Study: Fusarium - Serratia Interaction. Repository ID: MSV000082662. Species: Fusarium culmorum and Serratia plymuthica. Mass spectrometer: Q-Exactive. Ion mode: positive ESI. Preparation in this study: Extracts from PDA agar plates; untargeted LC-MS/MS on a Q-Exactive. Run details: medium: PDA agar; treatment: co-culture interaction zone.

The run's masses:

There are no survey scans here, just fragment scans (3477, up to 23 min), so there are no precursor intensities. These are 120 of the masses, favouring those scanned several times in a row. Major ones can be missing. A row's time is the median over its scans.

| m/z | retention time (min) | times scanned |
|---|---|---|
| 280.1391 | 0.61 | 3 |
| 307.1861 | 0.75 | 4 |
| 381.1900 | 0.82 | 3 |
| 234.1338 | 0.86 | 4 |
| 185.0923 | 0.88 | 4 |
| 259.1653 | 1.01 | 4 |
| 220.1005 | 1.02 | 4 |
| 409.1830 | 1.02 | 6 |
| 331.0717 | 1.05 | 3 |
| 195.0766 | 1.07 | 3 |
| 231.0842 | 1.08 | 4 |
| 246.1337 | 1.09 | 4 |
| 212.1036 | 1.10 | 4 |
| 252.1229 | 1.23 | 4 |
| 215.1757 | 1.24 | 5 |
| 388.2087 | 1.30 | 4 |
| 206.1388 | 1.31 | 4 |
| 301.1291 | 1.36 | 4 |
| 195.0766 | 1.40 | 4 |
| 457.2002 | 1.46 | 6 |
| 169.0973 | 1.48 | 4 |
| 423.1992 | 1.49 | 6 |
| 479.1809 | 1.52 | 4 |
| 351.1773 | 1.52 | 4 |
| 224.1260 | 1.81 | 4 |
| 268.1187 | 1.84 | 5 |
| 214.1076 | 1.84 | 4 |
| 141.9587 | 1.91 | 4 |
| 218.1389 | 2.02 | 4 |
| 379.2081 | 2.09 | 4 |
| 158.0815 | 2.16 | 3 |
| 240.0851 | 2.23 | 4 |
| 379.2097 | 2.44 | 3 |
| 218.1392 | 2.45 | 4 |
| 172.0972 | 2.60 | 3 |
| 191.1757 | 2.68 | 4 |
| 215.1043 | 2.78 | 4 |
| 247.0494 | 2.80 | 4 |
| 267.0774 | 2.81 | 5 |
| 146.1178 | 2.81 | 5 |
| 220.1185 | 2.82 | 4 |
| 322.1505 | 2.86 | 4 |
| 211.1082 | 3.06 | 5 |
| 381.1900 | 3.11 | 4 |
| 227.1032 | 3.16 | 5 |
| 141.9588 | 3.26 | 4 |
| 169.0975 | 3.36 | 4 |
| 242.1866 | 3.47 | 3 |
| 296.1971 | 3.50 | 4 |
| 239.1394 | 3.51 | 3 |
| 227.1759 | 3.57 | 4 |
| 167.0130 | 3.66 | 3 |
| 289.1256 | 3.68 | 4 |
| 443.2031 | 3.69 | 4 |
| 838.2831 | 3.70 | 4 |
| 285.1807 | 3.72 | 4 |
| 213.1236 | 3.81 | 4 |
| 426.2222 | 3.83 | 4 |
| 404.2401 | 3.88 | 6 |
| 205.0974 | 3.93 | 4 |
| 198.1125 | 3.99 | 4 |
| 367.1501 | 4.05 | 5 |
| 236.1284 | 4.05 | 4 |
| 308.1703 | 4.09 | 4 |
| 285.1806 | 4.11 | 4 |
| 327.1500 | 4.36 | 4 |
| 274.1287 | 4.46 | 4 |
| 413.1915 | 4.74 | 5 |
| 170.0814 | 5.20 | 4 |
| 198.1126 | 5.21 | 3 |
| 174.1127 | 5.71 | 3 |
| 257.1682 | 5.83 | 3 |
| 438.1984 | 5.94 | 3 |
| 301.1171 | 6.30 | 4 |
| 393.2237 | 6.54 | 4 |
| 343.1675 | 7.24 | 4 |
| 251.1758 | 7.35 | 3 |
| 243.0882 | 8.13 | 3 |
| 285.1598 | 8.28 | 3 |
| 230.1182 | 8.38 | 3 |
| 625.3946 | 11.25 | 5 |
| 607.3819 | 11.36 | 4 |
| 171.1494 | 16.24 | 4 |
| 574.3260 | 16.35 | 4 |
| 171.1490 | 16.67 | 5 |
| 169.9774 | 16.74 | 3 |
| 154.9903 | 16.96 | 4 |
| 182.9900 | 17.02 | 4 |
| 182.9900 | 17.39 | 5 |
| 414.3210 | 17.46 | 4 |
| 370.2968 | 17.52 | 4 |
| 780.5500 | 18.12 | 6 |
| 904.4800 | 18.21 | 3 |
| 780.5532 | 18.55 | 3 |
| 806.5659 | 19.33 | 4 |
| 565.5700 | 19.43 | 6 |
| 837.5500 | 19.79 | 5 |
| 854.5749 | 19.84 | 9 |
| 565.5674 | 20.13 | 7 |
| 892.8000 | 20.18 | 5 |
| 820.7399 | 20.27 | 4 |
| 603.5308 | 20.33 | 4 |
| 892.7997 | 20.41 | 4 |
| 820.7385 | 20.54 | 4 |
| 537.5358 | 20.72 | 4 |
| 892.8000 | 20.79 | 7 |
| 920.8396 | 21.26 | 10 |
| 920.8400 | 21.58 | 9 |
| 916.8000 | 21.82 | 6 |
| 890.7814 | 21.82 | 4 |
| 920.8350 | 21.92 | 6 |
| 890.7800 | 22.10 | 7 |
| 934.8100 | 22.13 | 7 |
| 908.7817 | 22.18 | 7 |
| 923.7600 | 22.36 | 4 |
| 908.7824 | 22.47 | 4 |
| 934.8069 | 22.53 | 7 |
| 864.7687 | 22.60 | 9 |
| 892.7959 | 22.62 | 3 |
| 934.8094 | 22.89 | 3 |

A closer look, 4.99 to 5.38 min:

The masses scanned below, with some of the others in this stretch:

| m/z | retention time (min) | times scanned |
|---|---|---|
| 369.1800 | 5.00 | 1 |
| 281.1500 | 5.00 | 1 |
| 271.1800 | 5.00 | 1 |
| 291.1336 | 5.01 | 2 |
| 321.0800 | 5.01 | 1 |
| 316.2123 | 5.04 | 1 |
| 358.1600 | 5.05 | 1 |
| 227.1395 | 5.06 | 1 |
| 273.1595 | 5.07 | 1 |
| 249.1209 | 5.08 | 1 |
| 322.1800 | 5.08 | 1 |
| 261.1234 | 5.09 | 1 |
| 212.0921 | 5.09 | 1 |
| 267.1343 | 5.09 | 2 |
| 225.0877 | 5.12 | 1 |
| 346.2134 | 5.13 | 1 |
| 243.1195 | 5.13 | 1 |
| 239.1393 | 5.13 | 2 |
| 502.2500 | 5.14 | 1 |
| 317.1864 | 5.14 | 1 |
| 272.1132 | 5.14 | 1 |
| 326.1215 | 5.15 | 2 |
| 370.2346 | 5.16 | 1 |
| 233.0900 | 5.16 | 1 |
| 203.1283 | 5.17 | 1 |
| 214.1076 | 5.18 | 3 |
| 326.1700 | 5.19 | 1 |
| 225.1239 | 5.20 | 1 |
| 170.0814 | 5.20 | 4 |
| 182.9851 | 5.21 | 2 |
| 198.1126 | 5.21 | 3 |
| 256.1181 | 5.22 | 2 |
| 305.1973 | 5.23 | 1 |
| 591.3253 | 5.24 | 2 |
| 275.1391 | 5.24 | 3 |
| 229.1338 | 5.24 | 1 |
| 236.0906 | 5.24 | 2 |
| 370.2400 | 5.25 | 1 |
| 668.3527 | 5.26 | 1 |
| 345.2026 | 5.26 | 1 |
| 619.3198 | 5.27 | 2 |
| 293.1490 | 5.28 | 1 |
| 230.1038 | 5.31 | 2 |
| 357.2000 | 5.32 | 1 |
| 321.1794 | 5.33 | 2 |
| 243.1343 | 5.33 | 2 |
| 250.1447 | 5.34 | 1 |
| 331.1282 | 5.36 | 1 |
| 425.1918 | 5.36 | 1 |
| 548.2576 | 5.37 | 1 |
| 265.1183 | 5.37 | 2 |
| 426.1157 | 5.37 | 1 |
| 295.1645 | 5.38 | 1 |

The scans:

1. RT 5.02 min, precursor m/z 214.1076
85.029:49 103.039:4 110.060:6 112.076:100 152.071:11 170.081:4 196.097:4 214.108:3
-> Ion formula C10H16NO4+; adduct and structure open. (p = 1.00).
Peak assignments:
- 214.108 = C10H16NO4+ (precursor)
- 170.081 = C8H12NO3+ (loss of C2H4O)
- 152.071 = C8H10NO2+ (loss of C2H6O2)
- 112.076 = C6H10NO+ (loss of C4H6O3)
- 110.060 = C6H8NO+ (loss of C4H8O3)
- 103.039 = C4H7O3+ (loss of C6H9NO)
- 85.029 = C4H5O2+ (loss of C6H11NO2)

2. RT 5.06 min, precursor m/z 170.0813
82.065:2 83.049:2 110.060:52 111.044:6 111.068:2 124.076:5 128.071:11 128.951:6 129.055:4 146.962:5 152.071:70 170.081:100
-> Ion formula C8H12NO3+; adduct and structure open. (p = 1.00).
Peak assignments:
- 170.081 = C8H12NO3+ (precursor)
- 152.071 = C8H10NO2+ (loss of H2O)
- 129.055 = C6H9O3+ (loss of C2H3N)
- 128.071 = C6H10NO2+ (loss of C2H2O)
- 124.076 = C7H10NO+ (loss of CH2O2)
- 111.044 = C6H7O2+ (loss of C2H5NO)
- 110.060 = C6H8NO+ (loss of C2H4O2)

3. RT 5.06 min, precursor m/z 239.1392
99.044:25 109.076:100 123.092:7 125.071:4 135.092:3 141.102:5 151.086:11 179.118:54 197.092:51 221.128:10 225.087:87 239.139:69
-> Ion formula probably C12H19N2O3+. (p = 0.79).
Peak assignments:
- 239.139 = C12H19N2O3+ (precursor)
- 221.128 = C12H17N2O2+ (loss of H2O)
- 197.092 = C9H13N2O3+ (loss of C3H6)
- 179.118 = C10H15N2O+ (loss of C2H4O2)
- 151.086 = C8H11N2O+ (loss of C4H8O2)
- 141.102 = C7H13N2O+ (loss of C5H6O2)
- 123.092 = C7H11N2+ (loss of C5H8O3)
- 109.076 = C6H9N2+ (loss of C6H10O3)
- 99.044 = C5H7O2+ (loss of C7H12N2O)

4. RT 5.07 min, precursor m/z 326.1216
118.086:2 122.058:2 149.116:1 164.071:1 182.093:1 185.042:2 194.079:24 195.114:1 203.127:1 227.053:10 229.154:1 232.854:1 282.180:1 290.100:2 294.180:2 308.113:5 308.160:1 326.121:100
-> Ion formula probably C13H21NNaO7+. (p = 0.68).
Peak assignments:
- 326.121 = C13H21NNaO7+ (precursor)
- 227.053 = C8H12NaO6+ (loss of C5H9NO)
- 194.079 = C8H13NNaO3+ (loss of C5H8O4)
- 185.042 = C6H10NaO5+ (loss of C7H11NO2)
- 164.071 = C9H10NO2+
- 122.058 = C5H9NNaO+
- 118.086 = C5H12NO2+

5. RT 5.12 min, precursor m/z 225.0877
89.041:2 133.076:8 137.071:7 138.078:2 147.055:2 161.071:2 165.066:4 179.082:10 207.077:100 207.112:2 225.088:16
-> Ion formula C10H13N2O4+; adduct and structure open. (p = 1.00).
Peak assignments:
- 225.088 = C10H13N2O4+ (precursor)
- 207.077 = C10H11N2O3+ (loss of H2O)
- 179.082 = C9H11N2O2+ (loss of CH2O2)
- 165.066 = C8H9N2O2+ (loss of C2H4O2)
- 137.071 = C7H9N2O+ (loss of C3H4O3)
- 133.076 = C8H9N2+ (loss of C2H4O4)

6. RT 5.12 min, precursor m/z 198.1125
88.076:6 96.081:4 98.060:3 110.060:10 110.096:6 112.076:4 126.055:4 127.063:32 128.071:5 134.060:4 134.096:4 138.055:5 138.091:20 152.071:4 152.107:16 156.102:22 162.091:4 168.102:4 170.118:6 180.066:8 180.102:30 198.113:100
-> Ion formula C10H16NO3+; adduct and structure open. (p = 1.00).
Peak assignments:
- 198.113 = C10H16NO3+ (precursor)
- 180.102 = C10H14NO2+ (loss of H2O)
- 170.118 = C9H16NO2+ (loss of CO)
- 168.102 = C9H14NO2+ (loss of CH2O)
- 162.091 = C10H12NO+ (loss of 2 H2O)
- 156.102 = C8H14NO2+ (loss of C2H2O)
- 152.107 = C9H14NO+ (loss of CH2O2)
- 152.071 = C8H10NO2+ (loss of C2H6O)
- 138.091 = C8H12NO+ (loss of C2H4O2)
- 138.055 = C7H8NO2+ (loss of C3H8O)
- 134.096 = C9H12N+ (loss of CH2O2 + H2O)
- 134.060 = C8H8NO+
- 128.071 = C6H10NO2+ (loss of C4H6O)
- 126.055 = C6H8NO2+ (loss of C4H8O)
- 112.076 = C6H10NO+ (loss of C4H6O2)
- 110.096 = C7H12N+ (loss of C3H4O3)
- 110.060 = C6H8NO+ (loss of C4H8O2)
- 98.060 = C5H8NO+ (loss of C5H8O2)
- 96.081 = C6H10N+ (loss of C4H6O3)
- 88.076 = C4H10NO+ (loss of C6H6O2)

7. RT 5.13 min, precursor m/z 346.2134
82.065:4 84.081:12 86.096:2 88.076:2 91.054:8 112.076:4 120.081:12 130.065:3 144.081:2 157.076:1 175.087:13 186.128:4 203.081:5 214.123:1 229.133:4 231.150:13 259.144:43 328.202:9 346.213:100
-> Ion C19H28N3O3+, likely [M+H]+ of C19H27N3O3; structure open. (p = 0.81).
Peak assignments:
- 346.213 = C19H28N3O3+ (precursor)
- 328.202 = C19H26N3O2+ (loss of H2O)
- 259.144 = C15H19N2O2+ (loss of C4H9NO)
- 231.150 = C14H19N2O+ (loss of C5H9NO2)
- 229.133 = C14H17N2O+ (loss of C5H11NO2)
- 203.081 = C11H11N2O2+ (loss of C8H17NO)
- 186.128 = C13H16N+ (loss of C6H12N2O3)
- 175.087 = C10H11N2O+ (loss of C9H17NO2)
- 130.065 = C9H8N+
- 120.081 = C8H10N+
- 112.076 = C6H10NO+
- 91.054 = C7H7+
- 88.076 = C4H10NO+
- 84.081 = C5H10N+
- 82.065 = C5H8N+

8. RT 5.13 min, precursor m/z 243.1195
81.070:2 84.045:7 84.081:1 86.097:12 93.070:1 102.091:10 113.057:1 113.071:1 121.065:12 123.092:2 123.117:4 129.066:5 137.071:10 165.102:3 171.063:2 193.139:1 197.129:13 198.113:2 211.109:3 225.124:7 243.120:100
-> Low-mass fragments fit 93.070 C7H9+, 81.070 C6H9+. No formula scored well. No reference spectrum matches.

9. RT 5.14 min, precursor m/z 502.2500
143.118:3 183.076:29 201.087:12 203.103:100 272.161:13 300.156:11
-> Ion C21H36N5O9+, likely [M+H]+ of C21H35N5O9; structure open. (p = 0.97).
Peak assignments:
- 300.156 = C13H22N3O5+
- 272.161 = C12H22N3O4+
- 203.103 = C8H15N2O4+
- 201.087 = C8H13N2O4+
- 183.076 = C8H11N2O3+

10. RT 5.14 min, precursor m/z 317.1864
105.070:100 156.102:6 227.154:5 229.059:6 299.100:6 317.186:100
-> Ion formula probably C18H25N2O3+. (p = 0.61).
Peak assignments:
- 317.186 = C18H25N2O3+ (precursor)
- 227.154 = C15H19N2+ (loss of C3H6O3)
- 156.102 = C8H14NO2+ (loss of C10H11NO)
- 105.070 = C8H9+

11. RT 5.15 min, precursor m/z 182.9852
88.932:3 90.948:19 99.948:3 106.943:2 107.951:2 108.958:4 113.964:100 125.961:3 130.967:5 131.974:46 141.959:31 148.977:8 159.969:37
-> Reads as inorganic or metal-containing ion. (p = 0.80)

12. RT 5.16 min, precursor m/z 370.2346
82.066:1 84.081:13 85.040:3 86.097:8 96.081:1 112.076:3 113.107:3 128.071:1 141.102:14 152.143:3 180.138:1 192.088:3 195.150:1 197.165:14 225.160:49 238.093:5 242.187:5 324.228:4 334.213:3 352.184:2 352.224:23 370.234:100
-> Ion formula C18H32N3O5+; adduct and structure open. (p = 0.98).
Peak assignments:
- 370.234 = C18H32N3O5+ (precursor)
- 352.224 = C18H30N3O4+ (loss of H2O)
- 334.213 = C18H28N3O3+ (loss of 2 H2O)
- 324.228 = C17H30N3O3+ (loss of CH2O2)
- 242.187 = C12H24N3O2+ (loss of C6H8O3)
- 225.160 = C12H21N2O2+ (loss of C6H11NO3)
- 197.165 = C11H21N2O+ (loss of C7H11NO4)
- 152.143 = C10H18N+
- 141.102 = C7H13N2O+
- 113.107 = C6H13N2+
- 112.076 = C6H10NO+
- 86.097 = C5H12N+
- 85.040 = C3H5N2O+
- 84.081 = C5H10N+

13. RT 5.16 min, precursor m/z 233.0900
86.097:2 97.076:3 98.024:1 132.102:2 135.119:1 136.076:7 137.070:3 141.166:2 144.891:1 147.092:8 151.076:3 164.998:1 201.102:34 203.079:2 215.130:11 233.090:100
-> Ion formula C10H14N2NaO3+; adduct and structure open. This ion alone may not settle the call.

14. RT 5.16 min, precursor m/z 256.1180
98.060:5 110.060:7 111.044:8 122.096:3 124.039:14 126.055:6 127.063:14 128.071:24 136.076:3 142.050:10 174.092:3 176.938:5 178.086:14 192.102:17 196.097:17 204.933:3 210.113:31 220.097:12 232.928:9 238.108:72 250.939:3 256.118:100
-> Ion C12H18NO5+, likely [M+H]+ of C12H17NO5; structure open. (p = 0.95). Likely class: Carboxylic acids and derivatives.
Peak assignments:
- 256.118 = C12H18NO5+ (precursor)
- 238.108 = C12H16NO4+ (loss of H2O)
- 220.097 = C12H14NO3+ (loss of 2 H2O)
- 210.113 = C11H16NO3+ (loss of CH2O2)
- 196.097 = C10H14NO3+ (loss of C2H4O2)
- 192.102 = C11H14NO2+ (loss of CH2O2 + H2O)
- 178.086 = C10H12NO2+ (loss of C2H6O3)
- 142.050 = C6H8NO3+ (loss of C6H10O2)
- 128.071 = C6H10NO2+ (loss of C6H8O3)
- 126.055 = C6H8NO2+ (loss of C6H10O3)
- 124.039 = C6H6NO2+ (loss of C6H12O3)
- 111.044 = C6H7O2+ (loss of C6H11NO3)
- 110.060 = C6H8NO+ (loss of C6H10O4)
- 98.060 = C5H8NO+ (loss of C7H10O4)

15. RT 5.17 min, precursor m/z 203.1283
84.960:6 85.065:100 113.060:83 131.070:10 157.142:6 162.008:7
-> Ion formula probably C10H19O4+. (p = 0.83).
Peak assignments:
- 131.070 = C6H11O3+ (loss of C4H8O)
- 113.060 = C6H9O2+ (loss of C4H10O2)
- 85.065 = C5H9O+ (loss of C5H10O3)

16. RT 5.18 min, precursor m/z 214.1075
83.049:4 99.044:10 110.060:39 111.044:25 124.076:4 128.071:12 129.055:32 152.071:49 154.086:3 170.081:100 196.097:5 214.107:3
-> Ion formula C10H16NO4+; adduct and structure open. (p = 1.00).
Peak assignments:
- 214.107 = C10H16NO4+ (precursor)
- 196.097 = C10H14NO3+ (loss of H2O)
- 170.081 = C8H12NO3+ (loss of C2H4O)
- 152.071 = C8H10NO2+ (loss of C2H6O2)
- 129.055 = C6H9O3+ (loss of C4H7NO)
- 128.071 = C6H10NO2+ (loss of C4H6O2)
- 124.076 = C7H10NO+ (loss of C3H6O3)
- 111.044 = C6H7O2+ (loss of C4H9NO2)
- 110.060 = C6H8NO+ (loss of C4H8O3)
- 99.044 = C5H7O2+ (loss of C5H9NO2)

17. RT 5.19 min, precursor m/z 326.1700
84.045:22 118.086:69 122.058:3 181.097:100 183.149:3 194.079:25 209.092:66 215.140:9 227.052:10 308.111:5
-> Ion C15H24N3O5+, likely [M+H]+ of C15H23N3O5; structure open. (p = 0.88).
Peak assignments:
- 215.140 = C10H19N2O3+ (loss of C5H5NO2)
- 209.092 = C10H13N2O3+ (loss of C5H11NO2)
- 181.097 = C9H13N2O2+ (loss of C6H11NO3)
- 118.086 = C5H12NO2+
- 84.045 = C4H6NO+
Candidates, with the chance of each:
- CC(C)C(NC(=O)C1CCCN1C(=O)C1CCC(=O)N1)C(=O)O as [M+H]+ (in silico), p=16%
- Glu-Pro-Val, CC(C)C(NC(=O)C1CCCN1C(=O)C(N)CCC(=O)O)C(=O)O as [M+H-H2O]+, p=8%
- other, p=76%

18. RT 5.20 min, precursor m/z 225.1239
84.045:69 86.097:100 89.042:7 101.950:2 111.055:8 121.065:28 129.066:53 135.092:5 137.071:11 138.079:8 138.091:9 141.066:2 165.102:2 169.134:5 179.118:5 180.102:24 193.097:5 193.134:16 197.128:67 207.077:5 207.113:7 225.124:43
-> Ion formula C11H17N2O3+; adduct and structure open. (p = 1.00).
Peak assignments:
- 225.124 = C11H17N2O3+ (precursor)
- 207.113 = C11H15N2O2+ (loss of H2O)
- 197.128 = C10H17N2O2+ (loss of CO)
- 193.097 = C10H13N2O2+ (loss of CH4O)
- 180.102 = C10H14NO2+ (loss of CH3NO)
- 179.118 = C10H15N2O+ (loss of CH2O2)
- 169.134 = C9H17N2O+ (loss of C2O2)
- 138.091 = C8H12NO+ (loss of C3H5NO2)
- 137.071 = C7H9N2O+ (loss of C4H8O2)
- 135.092 = C8H11N2+ (loss of C3H6O3)
- 129.066 = C5H9N2O2+ (loss of C6H8O)
- 121.065 = C8H9O+ (loss of C3H8N2O2)
- 111.055 = C5H7N2O+ (loss of C6H10O2)
- 86.097 = C5H12N+ (loss of C6H5NO3)
- 84.045 = C4H6NO+ (loss of C7H11NO2)

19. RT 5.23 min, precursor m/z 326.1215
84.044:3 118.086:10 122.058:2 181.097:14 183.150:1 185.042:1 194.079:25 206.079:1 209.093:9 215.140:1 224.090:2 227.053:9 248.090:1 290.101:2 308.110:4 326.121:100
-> Ion formula probably C13H21NNaO7+. This ion alone may not settle the call. (p = 0.70).
Peak assignments:
- 326.121 = C13H21NNaO7+ (precursor)
- 308.110 = C13H19NNaO6+ (loss of H2O)
- 227.053 = C8H12NaO6+ (loss of C5H9NO)
- 224.090 = C9H15NNaO4+ (loss of C4H6O3)
- 194.079 = C8H13NNaO3+ (loss of C5H8O4)
- 122.058 = C5H9NNaO+
- 118.086 = C5H12NO2+
- 84.044 = C4H6NO+

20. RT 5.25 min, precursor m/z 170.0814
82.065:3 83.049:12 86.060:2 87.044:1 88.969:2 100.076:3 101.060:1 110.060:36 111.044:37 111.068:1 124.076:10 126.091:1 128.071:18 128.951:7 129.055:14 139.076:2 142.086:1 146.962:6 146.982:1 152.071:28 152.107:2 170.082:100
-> Ion formula C8H12NO3+; adduct and structure open. (p = 1.00).
Peak assignments:
- 170.082 = C8H12NO3+ (precursor)
- 152.071 = C8H10NO2+ (loss of H2O)
- 129.055 = C6H9O3+ (loss of C2H3N)
- 128.071 = C6H10NO2+ (loss of C2H2O)
- 124.076 = C7H10NO+ (loss of CH2O2)
- 111.044 = C6H7O2+ (loss of C2H5NO)
- 110.060 = C6H8NO+ (loss of C2H4O2)
- 100.076 = C5H10NO+ (loss of C3H2O2)
- 86.060 = C4H8NO+ (loss of C4H4O2)
- 83.049 = C5H7O+ (loss of C3H5NO2)
- 82.065 = C5H8N+ (loss of C3H4O3)

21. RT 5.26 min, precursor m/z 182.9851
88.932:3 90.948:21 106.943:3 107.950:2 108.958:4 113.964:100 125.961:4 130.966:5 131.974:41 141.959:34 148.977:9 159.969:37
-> Reads as inorganic or metal-containing ion. (p = 0.80)

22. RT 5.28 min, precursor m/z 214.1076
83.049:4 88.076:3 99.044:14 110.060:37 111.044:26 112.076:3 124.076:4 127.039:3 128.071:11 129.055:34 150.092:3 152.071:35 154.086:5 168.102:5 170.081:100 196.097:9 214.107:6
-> Ion formula C10H16NO4+; adduct and structure open. (p = 1.00).
Peak assignments:
- 214.107 = C10H16NO4+ (precursor)
- 196.097 = C10H14NO3+ (loss of H2O)
- 170.081 = C8H12NO3+ (loss of C2H4O)
- 168.102 = C9H14NO2+ (loss of CH2O2)
- 154.086 = C8H12NO2+ (loss of C2H4O2)
- 152.071 = C8H10NO2+ (loss of C2H6O2)
- 129.055 = C6H9O3+ (loss of C4H7NO)
- 128.071 = C6H10NO2+ (loss of C4H6O2)
- 124.076 = C7H10NO+ (loss of C3H6O3)
- 111.044 = C6H7O2+ (loss of C4H9NO2)
- 110.060 = C6H8NO+ (loss of C4H8O3)
- 99.044 = C5H7O2+ (loss of C5H9NO2)
- 83.049 = C5H7O+ (loss of C5H9NO3)

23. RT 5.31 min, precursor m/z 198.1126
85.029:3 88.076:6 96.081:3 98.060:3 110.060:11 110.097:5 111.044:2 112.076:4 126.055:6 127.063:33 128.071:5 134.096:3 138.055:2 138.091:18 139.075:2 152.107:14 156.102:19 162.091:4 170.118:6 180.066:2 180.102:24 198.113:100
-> Ion formula C10H16NO3+; adduct and structure open. (p = 1.00).
Peak assignments:
- 198.113 = C10H16NO3+ (precursor)
- 180.102 = C10H14NO2+ (loss of H2O)
- 170.118 = C9H16NO2+ (loss of CO)
- 162.091 = C10H12NO+ (loss of 2 H2O)
- 156.102 = C8H14NO2+ (loss of C2H2O)
- 152.107 = C9H14NO+ (loss of CH2O2)
- 139.075 = C8H11O2+ (loss of C2H5NO)
- 138.091 = C8H12NO+ (loss of C2H4O2)
- 138.055 = C7H8NO2+ (loss of C3H8O)
- 134.096 = C9H12N+ (loss of CH2O2 + H2O)
- 128.071 = C6H10NO2+ (loss of C4H6O)
- 126.055 = C6H8NO2+ (loss of C4H8O)
- 112.076 = C6H10NO+ (loss of C4H6O2)
- 111.044 = C6H7O2+ (loss of C4H9NO)
- 110.097 = C7H12N+ (loss of C3H4O3)
- 110.060 = C6H8NO+ (loss of C4H8O2)
- 98.060 = C5H8NO+ (loss of C5H8O2)
- 96.081 = C6H10N+ (loss of C4H6O3)
- 88.076 = C4H10NO+ (loss of C6H6O2)
- 85.029 = C4H5O2+ (loss of C6H11NO)

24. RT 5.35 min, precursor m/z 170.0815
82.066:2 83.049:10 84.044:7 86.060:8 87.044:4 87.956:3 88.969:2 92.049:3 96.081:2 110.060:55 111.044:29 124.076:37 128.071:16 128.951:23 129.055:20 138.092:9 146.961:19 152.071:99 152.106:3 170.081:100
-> Ion formula C8H12NO3+; adduct and structure open. (p = 0.99).
Peak assignments:
- 170.081 = C8H12NO3+ (precursor)
- 152.071 = C8H10NO2+ (loss of H2O)
- 129.055 = C6H9O3+ (loss of C2H3N)
- 128.071 = C6H10NO2+ (loss of C2H2O)
- 124.076 = C7H10NO+ (loss of CH2O2)
- 111.044 = C6H7O2+ (loss of C2H5NO)
- 110.060 = C6H8NO+ (loss of C2H4O2)
- 86.060 = C4H8NO+ (loss of C4H4O2)
- 84.044 = C4H6NO+ (loss of C4H6O2)
- 83.049 = C5H7O+ (loss of C3H5NO2)

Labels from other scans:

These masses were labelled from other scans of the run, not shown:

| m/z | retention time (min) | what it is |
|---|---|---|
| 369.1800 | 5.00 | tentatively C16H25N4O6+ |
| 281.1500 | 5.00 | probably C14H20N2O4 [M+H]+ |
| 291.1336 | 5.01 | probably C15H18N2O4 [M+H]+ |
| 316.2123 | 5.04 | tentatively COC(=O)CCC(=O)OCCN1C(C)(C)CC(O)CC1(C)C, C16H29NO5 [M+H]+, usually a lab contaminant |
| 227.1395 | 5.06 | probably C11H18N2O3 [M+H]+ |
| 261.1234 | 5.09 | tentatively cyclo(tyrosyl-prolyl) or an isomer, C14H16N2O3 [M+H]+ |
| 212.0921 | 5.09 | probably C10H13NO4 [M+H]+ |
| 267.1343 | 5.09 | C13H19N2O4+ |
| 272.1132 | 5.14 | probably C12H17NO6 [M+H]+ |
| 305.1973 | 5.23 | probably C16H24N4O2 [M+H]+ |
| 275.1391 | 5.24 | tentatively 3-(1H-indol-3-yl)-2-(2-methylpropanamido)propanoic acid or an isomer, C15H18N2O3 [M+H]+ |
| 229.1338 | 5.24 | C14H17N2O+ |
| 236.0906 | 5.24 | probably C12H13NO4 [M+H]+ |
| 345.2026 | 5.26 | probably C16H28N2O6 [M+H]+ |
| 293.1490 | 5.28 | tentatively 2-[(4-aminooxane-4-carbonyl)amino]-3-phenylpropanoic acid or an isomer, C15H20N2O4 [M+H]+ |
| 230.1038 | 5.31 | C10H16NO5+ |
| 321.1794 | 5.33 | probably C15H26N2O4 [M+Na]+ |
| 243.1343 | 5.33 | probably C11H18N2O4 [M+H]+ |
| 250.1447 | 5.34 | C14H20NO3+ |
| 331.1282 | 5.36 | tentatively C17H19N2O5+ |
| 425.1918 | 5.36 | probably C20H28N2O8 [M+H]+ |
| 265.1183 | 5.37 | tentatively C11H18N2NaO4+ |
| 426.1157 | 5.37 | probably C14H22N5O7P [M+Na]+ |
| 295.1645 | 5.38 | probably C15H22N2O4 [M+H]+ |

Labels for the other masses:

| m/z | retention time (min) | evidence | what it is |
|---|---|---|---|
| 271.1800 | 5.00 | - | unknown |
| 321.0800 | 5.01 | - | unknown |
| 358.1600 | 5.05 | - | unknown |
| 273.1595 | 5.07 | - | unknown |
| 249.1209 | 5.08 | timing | probably [M+Na]+ of the molecule that gives 227.1395 (C11H18N2O3) |
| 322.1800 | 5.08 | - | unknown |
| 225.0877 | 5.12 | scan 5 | C10H13N2O4+ |
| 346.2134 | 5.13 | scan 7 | probably C19H27N3O3 [M+H]+ |
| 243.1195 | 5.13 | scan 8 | unknown |
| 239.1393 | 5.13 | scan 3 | tentatively C12H19N2O3+ |
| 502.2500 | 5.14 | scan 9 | probably C21H35N5O9 [M+H]+ |
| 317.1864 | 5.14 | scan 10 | tentatively C18H25N2O3+ |
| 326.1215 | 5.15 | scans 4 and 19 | tentatively C13H21NNaO7+ |
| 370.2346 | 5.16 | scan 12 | C18H32N3O5+ |
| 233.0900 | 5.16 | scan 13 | probably C10H14N2NaO3+ |
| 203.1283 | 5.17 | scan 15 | tentatively C10H19O4+ |
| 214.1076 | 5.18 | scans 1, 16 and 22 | C10H16NO4+ |
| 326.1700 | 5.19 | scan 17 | probably C15H23N3O5 [M+H]+ |
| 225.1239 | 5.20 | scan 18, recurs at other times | C11H17N2O3+ (perhaps background, or a peak's tail) |
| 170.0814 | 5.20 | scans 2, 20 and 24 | C8H12NO3+ |
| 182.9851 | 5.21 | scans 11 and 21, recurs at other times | probably an inorganic or metal-containing ion (perhaps background, or a peak's tail) |
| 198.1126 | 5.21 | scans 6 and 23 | C10H16NO3+ |
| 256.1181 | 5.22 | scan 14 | probably C12H17NO5 [M+H]+ |
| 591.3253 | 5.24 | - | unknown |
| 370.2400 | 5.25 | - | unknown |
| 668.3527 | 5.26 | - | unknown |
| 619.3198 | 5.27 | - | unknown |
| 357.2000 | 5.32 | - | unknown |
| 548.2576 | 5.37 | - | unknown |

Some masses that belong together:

- At 5.06 min, 2 masses probably come from one molecule, C11H18N2O3: 227.1395 [M+H]+ and 249.1209 [M+Na]+.